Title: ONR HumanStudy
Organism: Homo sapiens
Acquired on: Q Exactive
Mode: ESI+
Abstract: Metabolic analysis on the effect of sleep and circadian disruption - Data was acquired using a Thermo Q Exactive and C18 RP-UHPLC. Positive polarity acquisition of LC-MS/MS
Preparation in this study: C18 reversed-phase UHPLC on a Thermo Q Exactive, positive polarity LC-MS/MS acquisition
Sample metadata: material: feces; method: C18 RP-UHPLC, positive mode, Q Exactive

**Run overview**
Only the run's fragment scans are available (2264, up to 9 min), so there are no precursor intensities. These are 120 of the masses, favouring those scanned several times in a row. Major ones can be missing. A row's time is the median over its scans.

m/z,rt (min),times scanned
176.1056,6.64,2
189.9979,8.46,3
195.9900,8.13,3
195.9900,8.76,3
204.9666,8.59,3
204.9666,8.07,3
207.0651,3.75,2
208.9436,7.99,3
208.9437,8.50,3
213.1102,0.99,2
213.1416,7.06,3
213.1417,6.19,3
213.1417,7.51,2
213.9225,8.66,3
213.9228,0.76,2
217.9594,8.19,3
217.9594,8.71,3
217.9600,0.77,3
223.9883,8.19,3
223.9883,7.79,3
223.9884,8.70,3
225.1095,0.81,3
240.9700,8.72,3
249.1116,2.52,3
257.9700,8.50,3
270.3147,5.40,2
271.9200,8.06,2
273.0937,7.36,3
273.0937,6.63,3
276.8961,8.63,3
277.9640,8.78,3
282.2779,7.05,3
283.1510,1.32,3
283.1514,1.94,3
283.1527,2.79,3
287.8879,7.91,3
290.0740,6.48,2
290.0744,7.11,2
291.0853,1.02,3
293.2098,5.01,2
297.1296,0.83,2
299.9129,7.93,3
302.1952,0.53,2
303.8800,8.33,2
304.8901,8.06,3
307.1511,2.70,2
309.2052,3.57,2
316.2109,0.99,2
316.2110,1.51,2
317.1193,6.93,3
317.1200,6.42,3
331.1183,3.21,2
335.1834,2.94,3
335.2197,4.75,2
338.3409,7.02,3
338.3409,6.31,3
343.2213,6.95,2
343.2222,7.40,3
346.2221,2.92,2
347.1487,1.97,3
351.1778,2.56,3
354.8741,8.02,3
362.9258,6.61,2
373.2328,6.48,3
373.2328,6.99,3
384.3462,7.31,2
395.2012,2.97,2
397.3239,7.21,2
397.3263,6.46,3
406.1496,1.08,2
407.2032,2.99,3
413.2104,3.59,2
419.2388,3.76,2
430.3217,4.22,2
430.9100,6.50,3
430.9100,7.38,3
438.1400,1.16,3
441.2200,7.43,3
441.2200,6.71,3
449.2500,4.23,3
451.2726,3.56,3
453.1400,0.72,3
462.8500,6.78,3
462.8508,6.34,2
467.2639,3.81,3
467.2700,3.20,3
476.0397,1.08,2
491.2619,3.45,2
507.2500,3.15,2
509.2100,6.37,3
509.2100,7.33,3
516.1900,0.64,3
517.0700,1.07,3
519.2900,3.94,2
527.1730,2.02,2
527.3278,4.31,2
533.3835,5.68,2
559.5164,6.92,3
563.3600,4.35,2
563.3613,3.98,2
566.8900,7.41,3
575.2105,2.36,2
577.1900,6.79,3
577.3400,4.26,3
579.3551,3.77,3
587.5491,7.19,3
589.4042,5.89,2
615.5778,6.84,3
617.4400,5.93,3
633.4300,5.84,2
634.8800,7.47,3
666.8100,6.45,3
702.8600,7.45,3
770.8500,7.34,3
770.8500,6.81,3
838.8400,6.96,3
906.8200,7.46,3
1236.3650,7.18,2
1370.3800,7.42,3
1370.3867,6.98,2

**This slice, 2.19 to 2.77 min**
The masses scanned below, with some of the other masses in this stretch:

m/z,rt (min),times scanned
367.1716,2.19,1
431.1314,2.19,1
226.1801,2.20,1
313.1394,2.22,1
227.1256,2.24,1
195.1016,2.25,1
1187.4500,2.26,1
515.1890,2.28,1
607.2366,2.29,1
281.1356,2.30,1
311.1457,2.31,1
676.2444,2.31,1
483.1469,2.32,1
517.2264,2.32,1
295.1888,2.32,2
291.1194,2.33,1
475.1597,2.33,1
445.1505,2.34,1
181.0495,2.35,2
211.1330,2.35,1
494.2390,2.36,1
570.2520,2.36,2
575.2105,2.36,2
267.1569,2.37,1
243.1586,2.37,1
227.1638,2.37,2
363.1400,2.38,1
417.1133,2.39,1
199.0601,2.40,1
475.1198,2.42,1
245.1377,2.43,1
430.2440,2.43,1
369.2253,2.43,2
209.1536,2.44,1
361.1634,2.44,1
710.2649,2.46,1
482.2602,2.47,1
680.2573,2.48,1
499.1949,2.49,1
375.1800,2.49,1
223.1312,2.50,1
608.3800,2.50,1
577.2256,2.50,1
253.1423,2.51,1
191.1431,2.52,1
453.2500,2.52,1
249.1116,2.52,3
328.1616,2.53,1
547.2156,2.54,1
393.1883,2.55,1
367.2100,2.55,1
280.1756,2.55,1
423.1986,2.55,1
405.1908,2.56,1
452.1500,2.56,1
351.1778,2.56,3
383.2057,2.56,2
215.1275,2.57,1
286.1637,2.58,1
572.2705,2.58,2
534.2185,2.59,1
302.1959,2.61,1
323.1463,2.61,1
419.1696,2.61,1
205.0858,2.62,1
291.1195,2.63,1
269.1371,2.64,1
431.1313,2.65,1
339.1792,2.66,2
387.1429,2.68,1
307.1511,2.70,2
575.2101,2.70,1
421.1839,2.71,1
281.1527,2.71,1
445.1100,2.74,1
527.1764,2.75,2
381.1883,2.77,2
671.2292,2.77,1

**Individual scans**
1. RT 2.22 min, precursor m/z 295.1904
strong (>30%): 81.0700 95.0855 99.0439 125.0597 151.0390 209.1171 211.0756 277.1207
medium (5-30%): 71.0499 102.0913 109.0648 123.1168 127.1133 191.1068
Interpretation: Tentative composition C17H27O4+.
Fragment ions: 71.0499 = C4H7O+ | 81.0700 = C6H9+ | 95.0855 = C7H11+ | 99.0439 = C5H7O2+ | 109.0648 = C7H9O+ | 123.1168 = C9H15+ | 125.0597 = C7H9O2+ | 127.1133 = C8H15O+ | 151.0390 = C8H7O3+ | 191.1068 = C12H15O2+ | 209.1171 = C12H17O3+ (C5H10O lost)

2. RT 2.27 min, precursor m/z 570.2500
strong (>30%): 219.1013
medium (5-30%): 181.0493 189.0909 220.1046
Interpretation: [M+NH4]+ of C27H36O12; a weak lead is 5'-Methoxyisolariciresinol 3alpha-O-beta-glucopyranoside, COc1cc2c(cc1O)C(c1cc(OC)c(O)c(OC)c1)C(COC1OC(CO)C(O)C(O)C1O)C(CO)C2 or something close to it. Likely class: Lignan glycosides.
Ranked candidates for C27H36O12 [M+NH4]+: 5'-Methoxyisolariciresinol 3alpha-O-beta-glucopyranoside, COc1cc2c(cc1O)C(c1cc(OC)c(O)c(OC)c1)C(COC1OC(CO)C(O)C(O)C1O)C(CO)C2 0.10 | other 0.90
Fragment ions: 181.0493 = C9H9O4+ | 189.0909 = C12H13O2+ | 219.1013 = C13H15O3+

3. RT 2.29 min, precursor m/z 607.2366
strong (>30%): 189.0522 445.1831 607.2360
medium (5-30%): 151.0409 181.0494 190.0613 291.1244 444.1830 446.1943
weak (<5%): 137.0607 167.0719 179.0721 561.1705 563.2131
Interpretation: [M+Na]+ of C28H40O13; a weak lead is COc1cc(CC(CO)C(CO)Cc2cc(OC)c(OC3OC(CO)C(O)C(O)C3O)c(OC)c2)cc(OC)c1O or something close to it. Likely class: Lignan glycosides.
Ranked candidates for C28H40O13 [M+Na]+: COc1cc(CC(CO)C(CO)Cc2cc(OC)c(OC3OC(CO)C(O)C(O)C3O)c(OC)c2)cc(OC)c1O 0.24 | COc1cc(CC(CO)C(COC2OC(CO)C(O)C(O)C2O)Cc2cc(OC)c(O)c(OC)c2)cc(OC)c1O 0.08 | COCC(Cc1cc(OC)c(O)c(OC)c1)C(COC1OC(CO)C(O)C(O)C1O)Cc1cc(O)c(O)c(OC)c1 0.07 | other 0.61
Fragment ions: 137.0607 = C8H9O2+ | 167.0719 = C9H11O3+ | 179.0721 = C10H11O3+ | 181.0494 = C9H9O4+ | 189.0522 = C9H10NaO3+ | 291.1244 = C16H19O5+ | 445.1831 = C22H30NaO8+ | 607.2360 = C28H40NaO13+ precursor

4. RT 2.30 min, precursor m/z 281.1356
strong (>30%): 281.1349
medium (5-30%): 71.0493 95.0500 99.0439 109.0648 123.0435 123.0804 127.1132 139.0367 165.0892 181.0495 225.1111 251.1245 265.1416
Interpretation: Ion C13H22NaO5+, likely [M+Na]+ of C13H22O5; structure open. A better scan would help confirm this.
Fragment ions: 71.0493 = C4H7O+ | 95.0500 = C6H7O+ | 99.0439 = C5H7O2+ | 109.0648 = C7H9O+ | 123.0435 = C7H7O2+ | 127.1132 = C8H15O+ | 139.0367 = C5H8NaO3+ | 251.1245 = C12H20NaO4+ (CH2O lost) | 281.1349 = C13H22NaO5+ precursor

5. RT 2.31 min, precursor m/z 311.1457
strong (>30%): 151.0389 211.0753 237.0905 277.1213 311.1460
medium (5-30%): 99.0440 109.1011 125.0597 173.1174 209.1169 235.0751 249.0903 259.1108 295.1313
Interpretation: Tentative composition C14H24NaO6+. A better scan would help confirm this.

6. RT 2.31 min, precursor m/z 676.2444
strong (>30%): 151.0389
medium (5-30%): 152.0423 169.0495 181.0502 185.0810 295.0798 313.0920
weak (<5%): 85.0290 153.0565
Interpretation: Ion C29H42NO17+, likely [M+NH4]+ of C29H38O17; structure open. Likely class: Tannins.
Fragment ions: 85.0290 = C4H5O2+ | 151.0389 = C8H7O3+ | 169.0495 = C8H9O4+ | 181.0502 = C9H9O4+ | 185.0810 = C9H13O4+ | 295.0798 = C14H15O7+ | 313.0920 = C14H17O8+

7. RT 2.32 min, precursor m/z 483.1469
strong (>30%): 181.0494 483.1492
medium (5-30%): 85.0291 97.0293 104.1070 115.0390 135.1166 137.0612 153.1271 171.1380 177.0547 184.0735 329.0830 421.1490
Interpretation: Small ions: 104.1070 C5H14NO+, 85.0291 C4H5O2+.

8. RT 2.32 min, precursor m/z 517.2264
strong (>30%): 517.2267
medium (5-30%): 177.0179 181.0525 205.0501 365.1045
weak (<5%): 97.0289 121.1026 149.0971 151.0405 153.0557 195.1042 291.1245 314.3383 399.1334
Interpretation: Ion C22H38NaO12+, likely [M+Na]+ of C22H38O12; structure open. This ion alone may not settle the call.
Fragment ions: 97.0289 = C5H5O2+ | 121.1026 = C9H13+ | 149.0971 = C10H13O+ | 151.0405 = C8H7O3+ | 153.0557 = C8H9O3+ | 177.0179 = C9H5O4+ | 205.0501 = C11H9O4+ | 517.2267 = C22H38NaO12+ precursor

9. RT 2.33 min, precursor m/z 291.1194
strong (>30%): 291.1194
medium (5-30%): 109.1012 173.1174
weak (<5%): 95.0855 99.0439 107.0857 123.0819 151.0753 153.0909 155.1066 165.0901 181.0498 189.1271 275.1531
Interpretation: Small ions: 107.0857 C8H11+. Candidate ion formulas, none certain: C16H19O5+ 0.21.

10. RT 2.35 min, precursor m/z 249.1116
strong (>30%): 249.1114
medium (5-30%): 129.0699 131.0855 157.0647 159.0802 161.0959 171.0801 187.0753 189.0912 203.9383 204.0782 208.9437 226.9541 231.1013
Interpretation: Composition C14H17O4+; not identified further.
Fragment ions: 129.0699 = C10H9+ | 131.0855 = C10H11+ | 157.0647 = C11H9O+ (C3H8O3 lost) | 159.0802 = C11H11O+ (C3H6O3 lost) | 161.0959 = C11H13O+ (C3H4O3 lost) | 171.0801 = C12H11O+ (C2H6O3 lost) | 187.0753 = C12H11O2+ (C2H6O2 lost) | 189.0912 = C12H13O2+ (C2H4O2 lost) | 231.1013 = C14H15O3+ (H2O lost) | 249.1114 = C14H17O4+ precursor

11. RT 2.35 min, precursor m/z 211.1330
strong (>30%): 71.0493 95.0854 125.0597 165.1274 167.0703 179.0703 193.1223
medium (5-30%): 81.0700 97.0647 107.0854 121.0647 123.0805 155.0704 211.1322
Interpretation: Neutral losses: H2O to 193.1223, CH2O2 to 165.1274, C4H8 to 155.0704.

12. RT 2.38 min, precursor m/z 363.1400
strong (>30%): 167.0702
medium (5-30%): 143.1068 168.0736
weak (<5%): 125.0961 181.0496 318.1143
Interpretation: Ion C19H23O7+, likely [M+H]+ of C19H22O7; structure open. A better scan would help confirm this.
Fragment ions: 143.1068 = C8H15O2+ | 167.0702 = C9H11O3+ | 181.0496 = C9H9O4+

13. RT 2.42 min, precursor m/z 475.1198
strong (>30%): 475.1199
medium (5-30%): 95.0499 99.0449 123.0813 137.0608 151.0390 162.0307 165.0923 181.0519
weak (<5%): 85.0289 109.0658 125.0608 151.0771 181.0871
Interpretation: Small ions: 85.0289 C4H5O2+. Candidate ion formulas, none certain: C27H23O6S+ 0.11.

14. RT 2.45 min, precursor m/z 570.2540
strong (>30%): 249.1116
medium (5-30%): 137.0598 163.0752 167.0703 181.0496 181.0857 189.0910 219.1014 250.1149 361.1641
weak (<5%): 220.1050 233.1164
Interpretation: Ion C27H40NO12+, likely [M+NH4]+ of C27H36O12; structure open.
Fragment ions: 137.0598 = C8H9O2+ | 163.0752 = C10H11O2+ | 167.0703 = C9H11O3+ | 181.0496 = C9H9O4+ | 181.0857 = C10H13O3+ | 189.0910 = C12H13O2+ | 219.1014 = C13H15O3+ | 233.1164 = C14H17O3+ | 249.1116 = C14H17O4+ | 361.1641 = C20H25O6+

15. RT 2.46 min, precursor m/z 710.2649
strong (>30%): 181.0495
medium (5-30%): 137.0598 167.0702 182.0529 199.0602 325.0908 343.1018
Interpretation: Ion C33H44NO16+, likely [M+NH4]+ of C33H40O16; structure open.
Fragment ions: 137.0598 = C8H9O2+ | 167.0702 = C9H11O3+ | 181.0495 = C9H9O4+ | 199.0602 = C9H11O5+ | 325.0908 = C15H17O8+ | 343.1018 = C15H19O9+

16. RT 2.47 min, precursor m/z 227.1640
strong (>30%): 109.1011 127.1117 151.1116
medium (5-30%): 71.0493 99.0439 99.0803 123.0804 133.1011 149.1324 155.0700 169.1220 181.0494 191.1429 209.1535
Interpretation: Composition C13H23O3+; not identified further.
Fragment ions: 71.0493 = C4H7O+ | 99.0439 = C5H7O2+ | 99.0803 = C6H11O+ | 109.1011 = C8H13+ | 127.1117 = C8H15O+ | 133.1011 = C10H13+ | 149.1324 = C11H17+ (C2H6O3 lost) | 151.1116 = C10H15O+ (C3H8O2 lost) | 155.0700 = C8H11O3+ (C5H12 lost) | 169.1220 = C10H17O2+ (C3H6O lost) | 191.1429 = C13H19O+ (2 H2O lost) | 209.1535 = C13H21O2+ (H2O lost)

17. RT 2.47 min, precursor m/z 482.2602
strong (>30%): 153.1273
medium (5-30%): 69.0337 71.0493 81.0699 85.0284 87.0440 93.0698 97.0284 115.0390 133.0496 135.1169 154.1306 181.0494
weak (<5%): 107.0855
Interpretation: Ion C21H40NO11+, likely [M+NH4]+ of C21H36O11; structure open.
Ranked candidates for C21H36O11 [M+NH4]+: C=CC1(C)CCC(C(C)(C)OC2OC(COC3OCC(O)(CO)C3O)C(O)C(O)C2O)O1 0.13 | CC1(C)C2CCC(O)(COC3OC(COC4OCC(O)(CO)C4O)C(O)C(O)C3O)C1C2 0.04 | CC1(C)OC2(C)CCC1CC2OC1OC(COC2OCC(O)(CO)C2O)C(O)C(O)C1O 0.04 | Linalool oxide D 3-[apiosyl-(1->6)-glucoside], C=CC1(C)CCC(OC2OC(COC3OCC(O)(CO)C3O)C(O)C(O)C2O)C(C)(C)O1 0.04 | other 0.75
Fragment ions: 69.0337 = C4H5O+ | 71.0493 = C4H7O+ | 81.0699 = C6H9+ | 85.0284 = C4H5O2+ | 87.0440 = C4H7O2+ | 93.0698 = C7H9+ | 97.0284 = C5H5O2+ | 107.0855 = C8H11+ | 115.0390 = C5H7O3+ | 133.0496 = C5H9O4+ | 135.1169 = C10H15+ | 153.1273 = C10H17O+ | 181.0494 = C9H9O4+

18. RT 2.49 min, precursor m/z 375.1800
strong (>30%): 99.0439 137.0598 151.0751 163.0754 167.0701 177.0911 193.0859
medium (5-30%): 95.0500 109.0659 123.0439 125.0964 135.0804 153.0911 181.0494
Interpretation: Ion C21H27O6+, likely [M+H]+ of C21H26O6; structure open.
Ranked candidates for C21H26O6 [M+H]+: Hexahydrocurcumin, COc1cc(CCC(=O)CC(O)CCc2ccc(O)c(OC)c2)ccc1O 0.26 | COc1cc(CCC(=O)CC(O)CCc2ccc(O)c(CO)c2)ccc1O 0.04 | other 0.70
Fragment ions: 95.0500 = C6H7O+ | 99.0439 = C5H7O2+ | 109.0659 = C7H9O+ | 123.0439 = C7H7O2+ | 135.0804 = C9H11O+ | 137.0598 = C8H9O2+ | 151.0751 = C9H11O2+ | 153.0911 = C9H13O2+ | 163.0754 = C10H11O2+ | 167.0701 = C9H11O3+ | 177.0911 = C11H13O2+ | 181.0494 = C9H9O4+ | 193.0859 = C11H13O3+

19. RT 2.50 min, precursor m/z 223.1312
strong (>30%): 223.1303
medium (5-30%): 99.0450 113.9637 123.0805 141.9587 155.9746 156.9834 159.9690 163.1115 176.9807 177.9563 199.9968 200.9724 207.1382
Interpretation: Likely inorganic or metal-containing ion. A better scan would help confirm this.

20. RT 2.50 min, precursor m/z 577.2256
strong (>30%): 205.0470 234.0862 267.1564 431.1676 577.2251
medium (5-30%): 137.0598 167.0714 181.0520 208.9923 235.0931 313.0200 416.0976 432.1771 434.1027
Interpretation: Ion C27H38NaO12+, likely [M+Na]+ of C27H38O12; structure open. Likely class: Lignan glycosides.
Ranked candidates for C27H38O12 [M+Na]+: COc1cc(C(O)C(CO)Oc2c(OC)cc(CCCO)cc2OC)ccc1OC1OC(C)C(O)C(O)C1O 0.10 | COc1cc(C(O)C(CO)Oc2c(CO)cc(CCCO)cc2OC)ccc1OC1OC(C)C(O)C(O)C1O 0.03 | other 0.87
Fragment ions: 137.0598 = C8H9O2+ | 167.0714 = C9H11O3+ | 205.0470 = C9H10NaO4+ | 235.0931 = C11H16NaO4+ | 313.0200 = C12H9O10+ | 431.1676 = C21H28NaO8+ | 577.2251 = C27H38NaO12+ precursor

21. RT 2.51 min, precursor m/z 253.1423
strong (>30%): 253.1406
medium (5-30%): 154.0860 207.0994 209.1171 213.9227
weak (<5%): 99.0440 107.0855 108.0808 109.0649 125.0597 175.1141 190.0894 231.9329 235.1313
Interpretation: Tentative composition C14H21O4+.
Fragment ions: 99.0440 = C5H7O2+ | 107.0855 = C8H11+ | 109.0649 = C7H9O+ | 125.0597 = C7H9O2+ | 207.0994 = C12H15O3+ (C2H6O lost) | 209.1171 = C12H17O3+ (C2H4O lost) | 235.1313 = C14H19O3+ (H2O lost) | 253.1406 = C14H21O4+ precursor

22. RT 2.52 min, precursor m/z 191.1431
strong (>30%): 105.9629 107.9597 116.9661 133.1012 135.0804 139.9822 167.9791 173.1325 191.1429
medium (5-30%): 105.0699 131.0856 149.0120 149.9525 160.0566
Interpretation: Composition C13H19O+; not identified further. A better scan would help confirm this. Some main peaks are unassigned, so the spectrum may be mixed.

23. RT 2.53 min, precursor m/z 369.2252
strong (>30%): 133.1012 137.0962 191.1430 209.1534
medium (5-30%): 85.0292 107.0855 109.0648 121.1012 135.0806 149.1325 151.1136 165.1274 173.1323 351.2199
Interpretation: Tentative composition C20H33O6+. This ion alone may not settle the call.
Fragment ions: 85.0292 = C4H5O2+ | 107.0855 = C8H11+ | 109.0648 = C7H9O+ | 121.1012 = C9H13+ | 133.1012 = C10H13+ | 135.0806 = C9H11O+ | 137.0962 = C9H13O+ | 149.1325 = C11H17+ | 165.1274 = C11H17O+ | 173.1323 = C13H17+ | 191.1430 = C13H19O+ | 209.1534 = C13H21O2+ | 351.2199 = C20H31O5+ (H2O lost)

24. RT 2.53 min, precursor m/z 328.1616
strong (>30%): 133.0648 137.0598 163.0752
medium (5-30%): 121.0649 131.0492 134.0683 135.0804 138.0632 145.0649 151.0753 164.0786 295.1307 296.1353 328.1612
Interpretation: Tentative composition C20H23O4+. What was isolated is the M+1 isotope of that ion.

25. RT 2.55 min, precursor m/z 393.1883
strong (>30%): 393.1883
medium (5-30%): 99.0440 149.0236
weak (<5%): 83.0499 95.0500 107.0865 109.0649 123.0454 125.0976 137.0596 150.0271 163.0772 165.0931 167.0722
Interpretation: Tentative composition C21H29O7+. This ion alone may not settle the call.
Fragment ions: 83.0499 = C5H7O+ | 95.0500 = C6H7O+ | 99.0440 = C5H7O2+ | 107.0865 = C8H11+ | 109.0649 = C7H9O+ | 123.0454 = C7H7O2+ | 137.0596 = C8H9O2+ | 149.0236 = C8H5O3+ | 393.1883 = C21H29O7+ precursor

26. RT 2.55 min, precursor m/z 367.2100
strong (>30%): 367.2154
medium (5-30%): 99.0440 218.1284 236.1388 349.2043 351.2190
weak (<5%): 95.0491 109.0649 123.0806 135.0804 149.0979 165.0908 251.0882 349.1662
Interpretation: Candidate ion formulas, none certain: C20H31O6+ 0.58. Top candidate: [M+H]+ of C20H30O6. If C20H31O6+: assigned product ions: 349.2043 C20H29O5+, 165.0908 C10H13O2+, 135.0804 C9H11O+, 109.0649 C7H9O+, 99.0440 C5H7O2+, 95.0491 C6H7O+.

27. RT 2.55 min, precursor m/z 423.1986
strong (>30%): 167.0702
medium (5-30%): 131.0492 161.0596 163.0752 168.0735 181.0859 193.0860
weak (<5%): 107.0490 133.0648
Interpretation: [M+H]+ of C22H30O8; best candidate, uncertain: 5,5'-Dimethoxysecoisolariciresinol, COc1cc(CC(CO)C(CO)Cc2cc(OC)c(O)c(OC)c2)cc(OC)c1O.
Ranked candidates for C22H30O8 [M+H]+: 5,5'-Dimethoxysecoisolariciresinol, COc1cc(CC(CO)C(CO)Cc2cc(OC)c(O)c(OC)c2)cc(OC)c1O 0.56 | COc1cc(CC(O)C(O)CC(O)CCc2cc(OC)c(O)c(OC)c2)ccc1O 0.04 | other 0.40
Fragment ions: 107.0490 = C7H7O+ | 131.0492 = C9H7O+ | 133.0648 = C9H9O+ | 161.0596 = C10H9O2+ | 163.0752 = C10H11O2+ | 167.0702 = C9H11O3+ | 181.0859 = C10H13O3+ | 193.0860 = C11H13O3+

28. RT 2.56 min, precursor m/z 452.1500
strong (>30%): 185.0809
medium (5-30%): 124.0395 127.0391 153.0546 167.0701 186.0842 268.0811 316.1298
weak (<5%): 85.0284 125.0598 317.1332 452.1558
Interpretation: Ion C21H26NO10+, likely [M+H]+ of C21H25NO10; structure open. A better scan would help confirm this.
Ranked candidates for C21H25NO10 [M+H]+: COc1cc(OC2OC(COC(=O)c3cccnc3)C(O)C(O)C2O)cc(OC)c1OC (in silico) 0.16 | other 0.84
Fragment ions: 85.0284 = C4H5O2+ | 124.0395 = C6H6NO2+ | 125.0598 = C7H9O2+ | 127.0391 = C6H7O3+ | 153.0546 = C8H9O3+ | 167.0701 = C9H11O3+ | 185.0809 = C9H13O4+ | 268.0811 = C12H14NO6+ | 452.1558 = C21H26NO10+ precursor

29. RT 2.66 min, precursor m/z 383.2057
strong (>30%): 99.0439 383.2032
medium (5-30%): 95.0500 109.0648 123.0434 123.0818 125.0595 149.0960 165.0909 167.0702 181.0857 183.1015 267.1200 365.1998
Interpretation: Tentative composition C18H32NaO7+. The call may need more than this one scan.
Ranked candidates for C18H32O7 [M+Na]+: Tributyl citrate, CCCCOC(=O)CC(O)(CC(=O)OCCCC)C(=O)OCCCC 0.43 | other 0.57
Fragment ions: 95.0500 = C6H7O+ | 99.0439 = C5H7O2+ | 109.0648 = C7H9O+ | 123.0434 = C7H7O2+ | 125.0595 = C7H9O2+ | 149.0960 = C10H13O+ | 165.0909 = C10H13O2+ | 167.0702 = C9H11O3+ | 181.0857 = C10H13O3+ | 183.1015 = C10H15O3+ | 267.1200 = C12H20NaO5+ | 383.2032 = C18H32NaO7+ precursor

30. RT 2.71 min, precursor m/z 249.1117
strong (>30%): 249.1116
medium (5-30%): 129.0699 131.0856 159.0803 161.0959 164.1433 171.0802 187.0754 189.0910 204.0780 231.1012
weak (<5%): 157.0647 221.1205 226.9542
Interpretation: Composition C14H17O4+; not identified further.
Fragment ions: 129.0699 = C10H9+ | 131.0856 = C10H11+ | 157.0647 = C11H9O+ (C3H8O3 lost) | 159.0803 = C11H11O+ (C3H6O3 lost) | 161.0959 = C11H13O+ (C3H4O3 lost) | 171.0802 = C12H11O+ (C2H6O3 lost) | 187.0754 = C12H11O2+ (C2H6O2 lost) | 189.0910 = C12H13O2+ (C2H4O2 lost) | 231.1012 = C14H15O3+ (H2O lost) | 249.1116 = C14H17O4+ precursor

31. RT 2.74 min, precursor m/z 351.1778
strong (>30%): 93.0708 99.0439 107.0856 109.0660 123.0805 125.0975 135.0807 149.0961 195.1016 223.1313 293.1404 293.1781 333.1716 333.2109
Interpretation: Small ions: 109.0660 C7H9O+, 93.0708 C7H9+.

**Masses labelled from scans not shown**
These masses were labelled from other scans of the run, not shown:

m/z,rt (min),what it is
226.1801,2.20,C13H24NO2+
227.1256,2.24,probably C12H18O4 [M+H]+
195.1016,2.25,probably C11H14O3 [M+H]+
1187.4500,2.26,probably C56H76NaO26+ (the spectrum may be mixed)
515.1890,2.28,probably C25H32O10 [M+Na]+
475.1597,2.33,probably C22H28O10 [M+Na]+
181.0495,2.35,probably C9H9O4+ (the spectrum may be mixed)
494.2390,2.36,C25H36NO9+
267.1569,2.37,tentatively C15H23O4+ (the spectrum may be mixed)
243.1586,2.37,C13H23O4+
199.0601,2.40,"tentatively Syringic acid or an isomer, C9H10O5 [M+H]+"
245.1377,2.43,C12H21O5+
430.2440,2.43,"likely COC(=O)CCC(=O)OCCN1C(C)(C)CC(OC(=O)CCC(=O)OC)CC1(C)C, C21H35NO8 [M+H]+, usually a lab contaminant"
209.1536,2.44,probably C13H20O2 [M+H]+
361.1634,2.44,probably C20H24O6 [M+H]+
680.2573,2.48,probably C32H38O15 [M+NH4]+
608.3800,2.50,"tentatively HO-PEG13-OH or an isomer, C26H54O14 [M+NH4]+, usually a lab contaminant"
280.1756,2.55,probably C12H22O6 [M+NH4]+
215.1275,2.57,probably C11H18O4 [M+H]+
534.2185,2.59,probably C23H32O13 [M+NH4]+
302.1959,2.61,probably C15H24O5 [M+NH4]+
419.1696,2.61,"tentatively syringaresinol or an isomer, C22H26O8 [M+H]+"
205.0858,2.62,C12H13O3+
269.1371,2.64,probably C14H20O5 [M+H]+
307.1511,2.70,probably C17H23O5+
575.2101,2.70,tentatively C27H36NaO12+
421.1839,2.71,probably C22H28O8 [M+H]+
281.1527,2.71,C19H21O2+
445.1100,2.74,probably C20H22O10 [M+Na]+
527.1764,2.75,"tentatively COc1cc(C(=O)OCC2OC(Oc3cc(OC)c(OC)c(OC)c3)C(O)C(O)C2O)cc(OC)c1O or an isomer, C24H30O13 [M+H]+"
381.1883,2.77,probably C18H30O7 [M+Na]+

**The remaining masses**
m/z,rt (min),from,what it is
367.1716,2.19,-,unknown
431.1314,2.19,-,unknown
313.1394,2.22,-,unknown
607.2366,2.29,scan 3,"tentatively COc1cc(CC(CO)C(CO)Cc2cc(OC)c(OC3OC(CO)C(O)C(O)C3O)c(OC)c2)cc(OC)c1O or an isomer, C28H40O13 [M+Na]+"
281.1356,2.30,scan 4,probably C13H22O5 [M+Na]+
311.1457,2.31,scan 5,tentatively C14H24NaO6+
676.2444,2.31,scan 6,probably C29H38O17 [M+NH4]+
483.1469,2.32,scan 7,unknown
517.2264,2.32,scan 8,probably C22H38O12 [M+Na]+
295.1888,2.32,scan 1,tentatively C17H27O4+
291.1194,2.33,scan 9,unknown
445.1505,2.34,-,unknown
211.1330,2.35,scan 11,unknown
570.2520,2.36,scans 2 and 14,"tentatively 5'-Methoxyisolariciresinol 3alpha-O-beta-glucopyranoside or an isomer, C27H36O12 [M+NH4]+"
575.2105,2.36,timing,probably [M+Na]+ of the molecule that gives 570.2520 (C27H36O12)
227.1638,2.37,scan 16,C13H23O3+
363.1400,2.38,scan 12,probably C19H22O7 [M+H]+
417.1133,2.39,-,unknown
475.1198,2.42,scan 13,unknown
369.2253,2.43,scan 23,tentatively C20H33O6+
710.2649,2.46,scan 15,probably C33H40O16 [M+NH4]+
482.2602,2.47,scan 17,probably C21H36O11 [M+NH4]+
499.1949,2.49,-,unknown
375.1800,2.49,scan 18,probably C21H26O6 [M+H]+
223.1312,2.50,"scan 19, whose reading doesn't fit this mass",unknown
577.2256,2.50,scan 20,probably C27H38O12 [M+Na]+
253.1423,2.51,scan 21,tentatively C14H21O4+
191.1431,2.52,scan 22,probably C13H19O+ (the spectrum may be mixed)
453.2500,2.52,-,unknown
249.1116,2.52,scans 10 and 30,C14H17O4+
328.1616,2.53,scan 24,perhaps an isotope peak of C20H23O4+
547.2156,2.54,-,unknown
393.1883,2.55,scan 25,tentatively C21H29O7+
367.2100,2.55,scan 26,unknown
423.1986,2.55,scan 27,"tentatively 5,5'-Dimethoxysecoisolariciresinol, C22H30O8 [M+H]+"
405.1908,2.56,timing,"probably [M+H-H2O]+ of the molecule that gives 423.1986 (tentatively 5,5'-Dimethoxysecoisolariciresinol)"
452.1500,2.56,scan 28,probably C21H25NO10 [M+H]+
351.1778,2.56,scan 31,unknown
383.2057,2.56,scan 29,tentatively C18H32NaO7+
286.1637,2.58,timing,probably [M+NH4]+ of the molecule that gives 269.1371 (C14H20O5)
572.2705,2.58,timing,probably [M+NH4]+ of the molecule that gives 577.2256 (C27H38O12)
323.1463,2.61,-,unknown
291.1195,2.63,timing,probably [M+Na]+ of the molecule that gives 269.1371 (C14H20O5)
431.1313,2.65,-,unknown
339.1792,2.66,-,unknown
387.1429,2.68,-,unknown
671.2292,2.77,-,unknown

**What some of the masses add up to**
- At 2.36 min, 2 masses probably come from one molecule, tentatively 5'-Methoxyisolariciresinol 3alpha-O-beta-glucopyranoside or an isomer (C27H36O12): 570.2520 [M+NH4]+ and 575.2105 [M+Na]+.
- At 2.50 min, 2 masses probably come from one molecule, C27H38O12: 577.2256 [M+Na]+ and 572.2705 [M+NH4]+.
- At 2.55 min, 2 masses probably come from one molecule, tentatively 5,5'-Dimethoxysecoisolariciresinol (C22H30O8): 423.1986 [M+H]+ and 405.1908 [M+H-H2O]+.
- At 2.64 min, 3 masses probably come from one molecule, C14H20O5: 269.1371 [M+H]+, 291.1195 [M+Na]+ and 286.1637 [M+NH4]+.